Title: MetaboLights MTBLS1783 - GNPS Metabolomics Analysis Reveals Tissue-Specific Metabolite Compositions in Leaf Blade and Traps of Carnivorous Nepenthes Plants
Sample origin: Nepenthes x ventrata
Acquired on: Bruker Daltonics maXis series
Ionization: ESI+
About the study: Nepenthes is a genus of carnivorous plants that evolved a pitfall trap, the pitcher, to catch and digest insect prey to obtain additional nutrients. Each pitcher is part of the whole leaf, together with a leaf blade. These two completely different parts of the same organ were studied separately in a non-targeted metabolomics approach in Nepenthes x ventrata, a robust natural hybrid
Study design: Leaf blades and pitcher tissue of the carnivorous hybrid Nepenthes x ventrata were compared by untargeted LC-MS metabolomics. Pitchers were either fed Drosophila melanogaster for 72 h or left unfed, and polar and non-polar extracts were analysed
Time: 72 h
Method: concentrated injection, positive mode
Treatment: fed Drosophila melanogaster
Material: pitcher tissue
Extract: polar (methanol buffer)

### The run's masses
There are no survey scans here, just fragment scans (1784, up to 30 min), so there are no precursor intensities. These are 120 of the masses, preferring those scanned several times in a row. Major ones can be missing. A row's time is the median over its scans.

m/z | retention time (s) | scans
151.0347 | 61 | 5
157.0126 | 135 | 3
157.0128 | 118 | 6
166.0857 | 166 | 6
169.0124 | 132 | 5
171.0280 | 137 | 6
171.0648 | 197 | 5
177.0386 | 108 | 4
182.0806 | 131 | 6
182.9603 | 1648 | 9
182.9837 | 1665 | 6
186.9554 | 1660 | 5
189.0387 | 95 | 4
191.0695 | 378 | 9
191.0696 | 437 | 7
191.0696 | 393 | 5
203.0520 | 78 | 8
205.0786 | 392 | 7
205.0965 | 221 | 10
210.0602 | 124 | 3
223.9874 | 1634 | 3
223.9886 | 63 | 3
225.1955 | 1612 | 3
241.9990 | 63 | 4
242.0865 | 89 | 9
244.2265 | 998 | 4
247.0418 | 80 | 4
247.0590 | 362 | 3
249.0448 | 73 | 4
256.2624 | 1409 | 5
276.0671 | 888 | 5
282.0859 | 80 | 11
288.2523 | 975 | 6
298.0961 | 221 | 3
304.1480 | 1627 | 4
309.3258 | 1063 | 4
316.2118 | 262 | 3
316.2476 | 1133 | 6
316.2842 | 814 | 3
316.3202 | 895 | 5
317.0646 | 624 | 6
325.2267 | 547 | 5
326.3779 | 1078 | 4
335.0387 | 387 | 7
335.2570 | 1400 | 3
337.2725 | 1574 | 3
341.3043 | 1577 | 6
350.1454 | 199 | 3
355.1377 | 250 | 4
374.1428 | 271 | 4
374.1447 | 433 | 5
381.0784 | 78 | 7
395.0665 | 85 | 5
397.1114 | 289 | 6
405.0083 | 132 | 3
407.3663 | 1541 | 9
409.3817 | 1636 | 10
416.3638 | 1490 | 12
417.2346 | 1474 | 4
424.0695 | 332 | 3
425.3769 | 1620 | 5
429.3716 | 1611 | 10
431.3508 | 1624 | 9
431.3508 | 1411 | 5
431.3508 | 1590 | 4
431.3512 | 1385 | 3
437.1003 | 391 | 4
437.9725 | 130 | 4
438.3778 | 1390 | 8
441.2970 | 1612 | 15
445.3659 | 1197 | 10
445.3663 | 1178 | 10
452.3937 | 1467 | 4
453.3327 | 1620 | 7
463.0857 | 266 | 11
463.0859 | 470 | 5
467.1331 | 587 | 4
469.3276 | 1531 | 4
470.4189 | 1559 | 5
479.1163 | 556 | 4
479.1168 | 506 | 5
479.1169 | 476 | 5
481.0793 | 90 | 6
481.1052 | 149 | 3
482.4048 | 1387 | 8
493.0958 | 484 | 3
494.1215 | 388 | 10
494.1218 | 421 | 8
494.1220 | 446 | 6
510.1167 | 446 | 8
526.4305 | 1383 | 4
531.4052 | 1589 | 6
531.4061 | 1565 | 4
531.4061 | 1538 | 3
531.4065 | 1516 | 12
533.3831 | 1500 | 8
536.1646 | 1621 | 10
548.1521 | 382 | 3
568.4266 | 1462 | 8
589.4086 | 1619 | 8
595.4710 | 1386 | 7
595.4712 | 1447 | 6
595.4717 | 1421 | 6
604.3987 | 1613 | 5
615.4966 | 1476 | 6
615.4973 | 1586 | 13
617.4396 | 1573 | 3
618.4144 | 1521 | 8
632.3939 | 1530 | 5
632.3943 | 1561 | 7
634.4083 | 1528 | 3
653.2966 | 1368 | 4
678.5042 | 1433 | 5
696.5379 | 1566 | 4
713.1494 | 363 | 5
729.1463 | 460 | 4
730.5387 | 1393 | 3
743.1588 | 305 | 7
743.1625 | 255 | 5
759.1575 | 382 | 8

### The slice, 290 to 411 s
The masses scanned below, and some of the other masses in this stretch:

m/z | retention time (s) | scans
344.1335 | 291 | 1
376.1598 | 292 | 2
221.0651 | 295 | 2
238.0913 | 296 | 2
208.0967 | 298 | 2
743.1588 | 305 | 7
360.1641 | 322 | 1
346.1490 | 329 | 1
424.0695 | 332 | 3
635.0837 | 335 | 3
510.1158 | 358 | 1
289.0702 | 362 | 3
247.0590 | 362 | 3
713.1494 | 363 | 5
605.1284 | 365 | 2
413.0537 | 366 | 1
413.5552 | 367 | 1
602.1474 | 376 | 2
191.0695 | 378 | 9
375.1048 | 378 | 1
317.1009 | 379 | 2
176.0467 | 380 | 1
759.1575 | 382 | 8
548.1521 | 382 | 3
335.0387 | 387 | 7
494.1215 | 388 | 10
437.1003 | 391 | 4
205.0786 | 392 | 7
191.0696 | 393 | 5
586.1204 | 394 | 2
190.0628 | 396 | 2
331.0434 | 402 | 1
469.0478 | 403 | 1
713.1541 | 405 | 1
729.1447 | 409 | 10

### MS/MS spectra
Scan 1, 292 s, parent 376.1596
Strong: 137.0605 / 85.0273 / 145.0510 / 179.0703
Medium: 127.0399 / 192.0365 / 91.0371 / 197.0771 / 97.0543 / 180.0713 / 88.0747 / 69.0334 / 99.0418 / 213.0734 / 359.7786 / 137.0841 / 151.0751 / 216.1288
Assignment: Composition C16H26NO9+; not identified further.

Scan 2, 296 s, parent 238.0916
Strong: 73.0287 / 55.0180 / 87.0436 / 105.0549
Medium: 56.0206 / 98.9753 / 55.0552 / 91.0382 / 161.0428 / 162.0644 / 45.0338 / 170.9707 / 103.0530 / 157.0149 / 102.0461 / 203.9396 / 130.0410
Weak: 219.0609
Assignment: Ion C8H16NO7+, likely [M+NH4]+ of C8H12O7; structure open.
Assigned peaks: 45.0338: C2H5O+ | 55.0180: C3H3O+ | 73.0287: C3H5O2+ | 87.0436: C4H7O2+ | 91.0382: C3H7O3+ | 105.0549: C4H9O3+

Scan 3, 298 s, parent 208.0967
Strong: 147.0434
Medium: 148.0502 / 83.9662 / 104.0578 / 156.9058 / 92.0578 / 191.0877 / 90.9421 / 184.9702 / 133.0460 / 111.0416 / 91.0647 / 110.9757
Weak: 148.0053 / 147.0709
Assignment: Best ion formula, uncertain: C11H14NO3+.
Assigned peaks: 147.0434: C9H7O2+ (loss of C2H7NO)

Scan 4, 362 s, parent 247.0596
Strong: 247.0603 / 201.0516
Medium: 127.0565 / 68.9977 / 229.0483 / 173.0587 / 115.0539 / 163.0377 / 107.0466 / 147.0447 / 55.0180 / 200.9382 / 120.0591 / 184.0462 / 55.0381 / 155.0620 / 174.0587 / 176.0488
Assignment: Ion C13H11O5+, likely [M+H]+ of C13H10O5; structure open.

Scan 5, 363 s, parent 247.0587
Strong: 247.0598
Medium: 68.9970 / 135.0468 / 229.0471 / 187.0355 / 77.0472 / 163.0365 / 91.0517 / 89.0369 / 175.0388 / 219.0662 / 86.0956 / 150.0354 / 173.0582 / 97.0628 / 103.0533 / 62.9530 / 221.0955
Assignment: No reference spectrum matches. No confident formula. Neutral losses: C2H2O3 to 173.0582. Low-mass fragments fit 103.0533 C8H7+, 86.0956 C5H12N+. Possible markers: 86.0956 (leucine or isoleucine immonium).

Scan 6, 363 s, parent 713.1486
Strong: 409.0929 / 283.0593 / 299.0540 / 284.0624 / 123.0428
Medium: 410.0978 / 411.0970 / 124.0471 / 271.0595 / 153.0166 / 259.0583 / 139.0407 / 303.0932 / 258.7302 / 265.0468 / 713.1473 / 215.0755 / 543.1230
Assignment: Ion C37H29O15+, likely [M+H]+ of C37H28O15; structure open.
Assigned peaks: 123.0428: C7H7O2+ | 259.0583: C14H11O5+ | 271.0595: C15H11O5+ | 283.0593: C16H11O5+ | 299.0540: C16H11O6+ | 713.1473: C37H29O15+ (precursor)

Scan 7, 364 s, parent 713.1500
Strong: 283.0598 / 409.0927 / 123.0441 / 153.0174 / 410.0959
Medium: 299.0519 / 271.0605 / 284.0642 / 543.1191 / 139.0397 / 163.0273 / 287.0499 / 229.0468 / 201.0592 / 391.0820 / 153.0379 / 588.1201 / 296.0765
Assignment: Ion C37H29O15+, likely [M+H]+ of C37H28O15; structure open.
Assigned peaks: 123.0441: C7H7O2+ | 153.0174: C7H5O4+ | 201.0592: C5H13O8+ | 271.0605: C15H11O5+ | 283.0598: C16H11O5+ | 391.0820: C22H15O7+ | 409.0927: C22H17O8+

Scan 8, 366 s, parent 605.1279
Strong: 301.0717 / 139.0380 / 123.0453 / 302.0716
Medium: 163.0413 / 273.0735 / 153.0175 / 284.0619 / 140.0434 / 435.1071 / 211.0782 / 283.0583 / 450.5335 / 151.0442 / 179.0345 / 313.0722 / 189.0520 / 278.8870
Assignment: Best ion formula, uncertain: C31H25O13+. A better scan would help confirm this.

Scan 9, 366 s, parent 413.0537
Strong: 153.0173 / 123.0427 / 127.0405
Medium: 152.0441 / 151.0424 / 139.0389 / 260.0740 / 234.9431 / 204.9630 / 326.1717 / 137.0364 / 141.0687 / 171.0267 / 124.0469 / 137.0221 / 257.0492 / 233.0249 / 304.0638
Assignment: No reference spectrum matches. No confident formula. Low-mass fragments fit 139.0389 C7H7O3+.

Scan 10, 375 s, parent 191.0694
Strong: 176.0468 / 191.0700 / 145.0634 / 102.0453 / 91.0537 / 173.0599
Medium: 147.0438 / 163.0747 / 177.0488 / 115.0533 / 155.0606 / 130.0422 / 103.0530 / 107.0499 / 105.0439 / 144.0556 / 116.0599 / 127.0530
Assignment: Ion C11H11O3+, likely [M+H]+ of C11H10O3; structure open. A better scan would help confirm this.
Assigned peaks: 91.0537: C7H7+ | 102.0453: C8H6+• | 103.0530: C8H7+ (loss of C3H4O3) | 107.0499: C7H7O+ (loss of C4H4O2) | 115.0533: C9H7+ (loss of C2H4O3) | 127.0530: C10H7+ (loss of CH2O2 + H2O) | 147.0438: C9H7O2+ (loss of C2H4O) | 163.0747: C10H11O2+ (loss of CO) | 173.0599: C11H9O2+ (loss of H2O) | 176.0468: C10H8O3+• | 191.0700: C11H11O3+ (precursor)

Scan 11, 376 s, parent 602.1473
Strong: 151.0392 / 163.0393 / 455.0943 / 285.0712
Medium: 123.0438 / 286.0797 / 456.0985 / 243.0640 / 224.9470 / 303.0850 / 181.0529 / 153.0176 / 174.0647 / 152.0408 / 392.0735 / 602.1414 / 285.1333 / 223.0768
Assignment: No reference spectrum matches. Formula candidates: C27H33NNaO9S2+ 0.19. Low-mass fragments fit 123.0438 C7H7O2+.

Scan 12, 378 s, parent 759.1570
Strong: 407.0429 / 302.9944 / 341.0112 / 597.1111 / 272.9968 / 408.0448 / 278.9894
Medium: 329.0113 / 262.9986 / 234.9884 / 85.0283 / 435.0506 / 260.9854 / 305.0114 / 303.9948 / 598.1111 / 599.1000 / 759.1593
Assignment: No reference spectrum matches. No confident formula. Neutral losses: C12H20O10 to 435.0506. Low-mass fragments fit 85.0283 C4H5O2+.

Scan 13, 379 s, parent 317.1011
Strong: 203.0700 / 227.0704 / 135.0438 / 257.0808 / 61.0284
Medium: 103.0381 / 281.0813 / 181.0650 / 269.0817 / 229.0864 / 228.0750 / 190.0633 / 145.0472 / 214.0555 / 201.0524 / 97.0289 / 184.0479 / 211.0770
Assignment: Ion C17H17O6+, likely [M+H]+ of C17H16O6; structure open.
Assigned peaks: 61.0284: C2H5O2+ | 97.0289: C5H5O2+ | 103.0381: C4H7O3+ | 135.0438: C8H7O2+ | 181.0650: C13H9O+ | 203.0700: C12H11O3+ | 227.0704: C14H11O3+ (loss of C3H6O3) | 229.0864: C14H13O3+ (loss of C3H4O3) | 257.0808: C15H13O4+ (loss of C2H4O2) | 281.0813: C17H13O4+ (loss of 2 H2O)

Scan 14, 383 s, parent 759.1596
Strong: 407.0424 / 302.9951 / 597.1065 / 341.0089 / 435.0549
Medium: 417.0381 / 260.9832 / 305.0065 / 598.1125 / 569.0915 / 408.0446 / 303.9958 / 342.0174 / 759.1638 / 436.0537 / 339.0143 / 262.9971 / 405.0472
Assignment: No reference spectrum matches. No confident formula. Neutral losses: C6H10O5 to 597.1065, C12H20O10 to 435.0549.

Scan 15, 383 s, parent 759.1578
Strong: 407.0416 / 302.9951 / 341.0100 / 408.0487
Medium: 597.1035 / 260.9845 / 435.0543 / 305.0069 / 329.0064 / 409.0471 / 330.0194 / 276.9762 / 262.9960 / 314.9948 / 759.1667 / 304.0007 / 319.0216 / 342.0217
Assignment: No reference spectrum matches. No confident formula. Neutral losses: C6H10O5 to 597.1035, C12H20O10 to 435.0543.

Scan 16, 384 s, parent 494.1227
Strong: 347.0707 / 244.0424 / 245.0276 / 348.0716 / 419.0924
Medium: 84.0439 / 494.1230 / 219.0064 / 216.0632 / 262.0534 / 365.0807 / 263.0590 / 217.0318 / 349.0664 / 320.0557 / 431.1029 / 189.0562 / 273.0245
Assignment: Ion C21H24N3O9S+, likely [M+H]+ of C21H23N3O9S; structure open. Class: Carboxylic acids and derivatives.
Assigned peaks: 84.0439: C4H6NO+ | 216.0632: C9H12O6+• | 217.0318: C12H9O2S+ | 244.0424: C13H10NO2S+ | 262.0534: C13H12NO3S+ | 273.0245: C10H9O9+ | 320.0557: C18H10NO5+ | 347.0707: C19H13N3O2S+• | 349.0664: C15H13N2O8+ | 365.0807: C16H17N2O6S+ | 494.1230: C21H24N3O9S+ (precursor)
Ranked candidates for C21H23N3O9S [M+H]+: CC1=C(SCC(NC(=O)CCC(N)C(=O)O)C(=O)NCC(=O)O)C(=O)c2c(O)cccc2C1=O, p=50% | not listed, p=50%

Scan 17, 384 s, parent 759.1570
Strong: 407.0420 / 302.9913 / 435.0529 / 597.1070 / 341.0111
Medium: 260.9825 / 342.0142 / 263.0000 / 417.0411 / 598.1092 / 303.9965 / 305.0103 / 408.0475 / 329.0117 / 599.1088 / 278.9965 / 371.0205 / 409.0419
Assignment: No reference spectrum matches. No confident formula. Neutral losses: C6H10O5 to 597.1070, C12H20O10 to 435.0529.

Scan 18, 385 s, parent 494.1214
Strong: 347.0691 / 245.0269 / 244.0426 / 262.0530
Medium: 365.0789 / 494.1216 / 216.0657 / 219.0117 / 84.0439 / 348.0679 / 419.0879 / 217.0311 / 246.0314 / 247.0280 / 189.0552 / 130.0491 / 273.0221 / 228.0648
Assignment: [M+H]+ of C21H23N3O9S; a weak lead is CC1=C(SCC(NC(=O)CCC(N)C(=O)O)C(=O)NCC(=O)O)C(=O)c2c(O)cccc2C1=O or something close to it. Class: Carboxylic acids and derivatives.
Assigned peaks: 84.0439: C4H6NO+ | 130.0491: C5H8NO3+ | 216.0657: C12H10NO3+ | 217.0311: C12H9O2S+ | 219.0117: C5H5N3O7+• | 244.0426: C13H10NO2S+ | 245.0269: C13H9O3S+ | 262.0530: C13H12NO3S+ | 347.0691: C16H15N2O5S+ | 348.0679: C20H14NO3S+ | 365.0789: C16H17N2O6S+ | 419.0879: C19H19N2O7S+ (loss of C2H5NO2) | 494.1216: C21H24N3O9S+ (precursor)

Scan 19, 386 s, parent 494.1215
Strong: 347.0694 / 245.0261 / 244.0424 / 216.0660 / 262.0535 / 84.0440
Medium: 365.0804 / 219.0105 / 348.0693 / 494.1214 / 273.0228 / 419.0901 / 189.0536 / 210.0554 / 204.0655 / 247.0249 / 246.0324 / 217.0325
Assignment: [M+H]+ of C21H23N3O9S; a weak lead is CC1=C(SCC(NC(=O)CCC(N)C(=O)O)C(=O)NCC(=O)O)C(=O)c2c(O)cccc2C1=O or something close to it. Class: Carboxylic acids and derivatives.
Assigned peaks: 84.0440: C4H6NO+ | 189.0536: C11H9O3+ | 204.0655: C11H10NO3+ | 216.0660: C12H10NO3+ | 219.0105: C11H7O3S+ | 244.0424: C13H10NO2S+ | 245.0261: C13H9O3S+ | 262.0535: C13H12NO3S+ | 273.0228: C10H9O9+ | 347.0694: C16H15N2O5S+ | 365.0804: C16H17N2O6S+ | 419.0901: C19H19N2O7S+ (loss of C2H5NO2) | 494.1214: C21H24N3O9S+ (precursor)

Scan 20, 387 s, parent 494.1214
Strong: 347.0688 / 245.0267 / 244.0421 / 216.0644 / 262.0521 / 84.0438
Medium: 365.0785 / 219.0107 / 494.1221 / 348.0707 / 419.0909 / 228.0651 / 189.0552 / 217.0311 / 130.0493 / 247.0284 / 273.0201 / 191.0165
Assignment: [M+H]+ of C21H23N3O9S; a weak lead is CC1=C(SCC(NC(=O)CCC(N)C(=O)O)C(=O)NCC(=O)O)C(=O)c2c(O)cccc2C1=O or something close to it. Class: Carboxylic acids and derivatives.
Assigned peaks: 84.0438: C4H6NO+ | 130.0493: C5H8NO3+ | 191.0165: C10H7O2S+ | 217.0311: C12H9O2S+ | 219.0107: C11H7O3S+ | 244.0421: C13H10NO2S+ | 245.0267: C13H9O3S+ | 262.0521: C13H12NO3S+ | 273.0201: C14H9O4S+ | 347.0688: C16H15N2O5S+ | 365.0785: C16H17N2O6S+ | 419.0909: C19H19N2O7S+ (loss of C2H5NO2) | 494.1221: C21H24N3O9S+ (precursor)

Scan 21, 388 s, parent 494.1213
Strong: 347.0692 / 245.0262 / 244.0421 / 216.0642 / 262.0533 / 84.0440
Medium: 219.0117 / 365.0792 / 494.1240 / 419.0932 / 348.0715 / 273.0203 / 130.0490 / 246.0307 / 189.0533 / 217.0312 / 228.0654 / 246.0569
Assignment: [M+H]+ of C21H23N3O9S; a weak lead is CC1=C(SCC(NC(=O)CCC(N)C(=O)O)C(=O)NCC(=O)O)C(=O)c2c(O)cccc2C1=O or something close to it. Class: Carboxylic acids and derivatives.
Assigned peaks: 84.0440: C4H6NO+ | 130.0490: C5H8NO3+ | 189.0533: C11H9O3+ | 217.0312: C12H9O2S+ | 219.0117: C5H5N3O7+• | 244.0421: C13H10NO2S+ | 245.0262: C13H9O3S+ | 262.0533: C13H12NO3S+ | 273.0203: C14H9O4S+ | 347.0692: C16H15N2O5S+ | 365.0792: C16H17N2O6S+ | 419.0932: C18H17N3O9+• | 494.1240: C21H24N3O9S+ (precursor)

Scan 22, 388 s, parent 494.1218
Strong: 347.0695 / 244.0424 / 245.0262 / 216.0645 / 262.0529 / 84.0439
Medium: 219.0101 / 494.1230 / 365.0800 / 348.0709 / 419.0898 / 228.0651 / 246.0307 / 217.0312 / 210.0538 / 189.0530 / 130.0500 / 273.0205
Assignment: [M+H]+ of C21H23N3O9S; a weak lead is CC1=C(SCC(NC(=O)CCC(N)C(=O)O)C(=O)NCC(=O)O)C(=O)c2c(O)cccc2C1=O or something close to it. Class: Carboxylic acids and derivatives.
Assigned peaks: 84.0439: C4H6NO+ | 130.0500: C5H8NO3+ | 217.0312: C12H9O2S+ | 219.0101: C11H7O3S+ | 244.0424: C13H10NO2S+ | 245.0262: C13H9O3S+ | 262.0529: C13H12NO3S+ | 273.0205: C14H9O4S+ | 347.0695: C16H15N2O5S+ | 365.0800: C16H17N2O6S+ | 419.0898: C19H19N2O7S+ (loss of C2H5NO2) | 494.1230: C21H24N3O9S+ (precursor)

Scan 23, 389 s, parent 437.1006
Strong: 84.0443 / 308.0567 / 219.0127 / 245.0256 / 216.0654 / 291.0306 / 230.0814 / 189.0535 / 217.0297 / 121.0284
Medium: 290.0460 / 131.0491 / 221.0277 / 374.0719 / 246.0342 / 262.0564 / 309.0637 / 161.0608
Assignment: Ion C19H21N2O8S+, likely [M+H]+ of C19H20N2O8S; structure open. A better scan would help confirm this.
Assigned peaks: 84.0443: C4H6NO+ | 121.0284: C7H5O2+ | 131.0491: C9H7O+ | 189.0535: C11H9O3+ | 216.0654: C12H10NO3+ | 219.0127: C7H7O8+ | 221.0277: C7H9O8+ | 230.0814: C13H12NO3+ | 245.0256: C13H9O3S+ | 246.0342: C13H10O3S+• | 262.0564: C9H12NO8+ | 290.0460: C11H14O7S+• | 291.0306: C14H11O5S+ | 308.0567: C14H14NO5S+ | 309.0637: C11H17O8S+ | 374.0719: C17H14N2O8+•

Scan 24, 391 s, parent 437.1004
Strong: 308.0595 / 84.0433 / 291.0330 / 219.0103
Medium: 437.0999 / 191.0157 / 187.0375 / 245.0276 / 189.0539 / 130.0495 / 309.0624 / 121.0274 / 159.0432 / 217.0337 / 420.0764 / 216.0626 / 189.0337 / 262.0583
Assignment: Ion C19H21N2O8S+, likely [M+H]+ of C19H20N2O8S; structure open. Class: Carboxylic acids and derivatives.
Assigned peaks: 84.0433: C4H6NO+ | 121.0274: C7H5O2+ | 130.0495: C5H8NO3+ | 159.0432: C10H7O2+ | 187.0375: C3H11N2O5S+ | 189.0539: C11H9O3+ | 191.0157: C10H7O2S+ | 216.0626: C9H12O6+• | 217.0337: C8H9O7+ | 219.0103: C11H7O3S+ | 245.0276: C9H9O8+ | 291.0330: C17H9NO2S+• | 308.0595: C14H14NO5S+ | 437.0999: C19H21N2O8S+ (precursor)
Ranked candidates for C19H20N2O8S [M+H]+: CC1=C(SCC(NC(=O)CCC(N)C(=O)O)C(=O)O)C(=O)c2c(O)cccc2C1=O (in silico), p=13% | not listed, p=87%

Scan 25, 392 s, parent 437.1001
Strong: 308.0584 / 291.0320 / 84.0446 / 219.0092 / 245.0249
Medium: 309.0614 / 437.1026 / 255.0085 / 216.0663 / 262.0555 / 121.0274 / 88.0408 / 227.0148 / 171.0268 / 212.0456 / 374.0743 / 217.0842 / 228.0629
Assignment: Ion C19H21N2O8S+, likely [M+H]+ of C19H20N2O8S; structure open. Class: Carboxylic acids and derivatives.
Assigned peaks: 84.0446: C4H6NO+ | 121.0274: C7H5O2+ | 171.0268: C11H7S+ | 227.0148: C13H7O2S+ | 262.0555: C9H12NO8+ | 291.0320: C14H11O5S+ | 308.0584: C14H14NO5S+ | 437.1026: C19H21N2O8S+ (precursor)
Ranked candidates for C19H20N2O8S [M+H]+: CC1=C(SCC(NC(=O)CCC(N)C(=O)O)C(=O)O)C(=O)c2c(O)cccc2C1=O (in silico), p=13% | not listed, p=87%

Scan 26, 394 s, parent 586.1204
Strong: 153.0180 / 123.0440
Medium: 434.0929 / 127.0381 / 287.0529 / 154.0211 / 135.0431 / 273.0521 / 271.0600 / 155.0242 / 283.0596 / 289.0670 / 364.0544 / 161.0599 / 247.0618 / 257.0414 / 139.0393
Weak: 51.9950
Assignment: Best ion formula, uncertain: C24H28NO14S+. A better scan would help confirm this.
Assigned peaks: 123.0440: C7H7O2+ | 127.0381: C6H7O3+ | 135.0431: C8H7O2+ | 139.0393: C7H7O3+ | 153.0180: C7H5O4+ | 161.0599: C10H9O2+ | 271.0600: C15H11O5+ | 283.0596: C16H11O5+ | 287.0529: C19H11OS+ | 289.0670: C19H13OS+ | 364.0544: C9H18NO12S+ | 434.0929: C16H20NO13+

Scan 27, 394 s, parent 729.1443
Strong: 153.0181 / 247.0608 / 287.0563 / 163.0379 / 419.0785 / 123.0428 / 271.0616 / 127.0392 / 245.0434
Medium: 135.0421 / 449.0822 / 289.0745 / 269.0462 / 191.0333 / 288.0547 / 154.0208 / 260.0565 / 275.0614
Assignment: Ion C37H29O16+, likely [M+H]+ of C37H28O16; structure open.

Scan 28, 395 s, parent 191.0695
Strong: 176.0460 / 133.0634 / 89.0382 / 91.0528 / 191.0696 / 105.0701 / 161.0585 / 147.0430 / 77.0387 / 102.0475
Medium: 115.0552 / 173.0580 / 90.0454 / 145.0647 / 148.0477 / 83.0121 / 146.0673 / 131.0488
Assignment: Ion C11H11O3+, likely [M+H]+ of C11H10O3; structure open. A better scan would help confirm this.
Assigned peaks: 77.0387: C6H5+ | 83.0121: C4H3O2+ | 89.0382: C7H5+ | 90.0454: C7H6+• | 105.0701: C8H9+ (loss of C3H2O3) | 131.0488: C9H7O+ (loss of C2H4O2) | 145.0647: C10H9O+ (loss of CH2O2) | 147.0430: C9H7O2+ (loss of C2H4O) | 161.0585: C10H9O2+ (loss of CH2O) | 176.0460: C10H8O3+• | 191.0696: C11H11O3+ (precursor)

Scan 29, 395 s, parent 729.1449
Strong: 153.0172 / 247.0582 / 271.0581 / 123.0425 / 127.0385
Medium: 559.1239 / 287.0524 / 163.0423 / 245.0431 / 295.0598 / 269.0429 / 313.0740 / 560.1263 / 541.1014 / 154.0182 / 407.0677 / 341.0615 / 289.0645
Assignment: Ion C37H29O16+, likely [M+H]+ of C37H28O16; structure open.

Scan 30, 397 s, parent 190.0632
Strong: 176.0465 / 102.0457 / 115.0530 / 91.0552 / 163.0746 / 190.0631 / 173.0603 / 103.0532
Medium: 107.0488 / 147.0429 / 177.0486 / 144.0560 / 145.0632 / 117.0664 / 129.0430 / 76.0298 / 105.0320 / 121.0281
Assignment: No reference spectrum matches. No confident formula.

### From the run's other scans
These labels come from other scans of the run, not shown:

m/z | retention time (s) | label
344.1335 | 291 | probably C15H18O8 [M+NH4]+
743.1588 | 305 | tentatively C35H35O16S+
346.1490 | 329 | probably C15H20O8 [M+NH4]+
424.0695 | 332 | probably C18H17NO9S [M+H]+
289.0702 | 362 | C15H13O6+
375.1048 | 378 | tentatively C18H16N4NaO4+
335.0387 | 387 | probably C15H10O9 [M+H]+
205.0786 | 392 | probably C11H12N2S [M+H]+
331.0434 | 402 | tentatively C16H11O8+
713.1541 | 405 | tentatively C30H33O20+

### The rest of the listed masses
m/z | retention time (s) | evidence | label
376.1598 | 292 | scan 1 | probably C16H26NO9+
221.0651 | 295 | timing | probably [M+H]+ of the molecule that gives 238.0913 (C8H12O7)
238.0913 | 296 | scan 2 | probably C8H12O7 [M+NH4]+
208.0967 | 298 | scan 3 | tentatively C11H14NO3+
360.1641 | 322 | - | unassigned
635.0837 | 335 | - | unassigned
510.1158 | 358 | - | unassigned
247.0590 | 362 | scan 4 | probably C13H10O5 [M+H]+
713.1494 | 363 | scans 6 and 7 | probably C37H28O15 [M+H]+
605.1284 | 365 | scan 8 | tentatively C31H25O13+
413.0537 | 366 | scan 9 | unassigned
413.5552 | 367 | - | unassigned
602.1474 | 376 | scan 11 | unassigned
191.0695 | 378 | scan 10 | probably C11H10O3 [M+H]+
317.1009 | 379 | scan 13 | probably C17H16O6 [M+H]+
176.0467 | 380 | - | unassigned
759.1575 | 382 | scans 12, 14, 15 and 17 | unassigned
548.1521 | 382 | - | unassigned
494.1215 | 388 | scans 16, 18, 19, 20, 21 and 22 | tentatively CC1=C(SCC(NC(=O)CCC(N)C(=O)O)C(=O)NCC(=O)O)C(=O)c2c(O)cccc2C1=O or an isomer, C21H23N3O9S [M+H]+
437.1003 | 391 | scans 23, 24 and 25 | probably C19H20N2O8S [M+H]+
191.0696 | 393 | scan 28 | probably C11H10O3 [M+H]+
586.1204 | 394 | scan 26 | tentatively C24H28NO14S+
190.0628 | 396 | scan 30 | unassigned
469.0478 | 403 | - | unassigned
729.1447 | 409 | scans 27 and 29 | probably C37H28O16 [M+H]+

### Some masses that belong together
- At 296 s, 2 masses probably come from one molecule, C8H12O7: 238.0913 [M+NH4]+ and 221.0651 [M+H]+.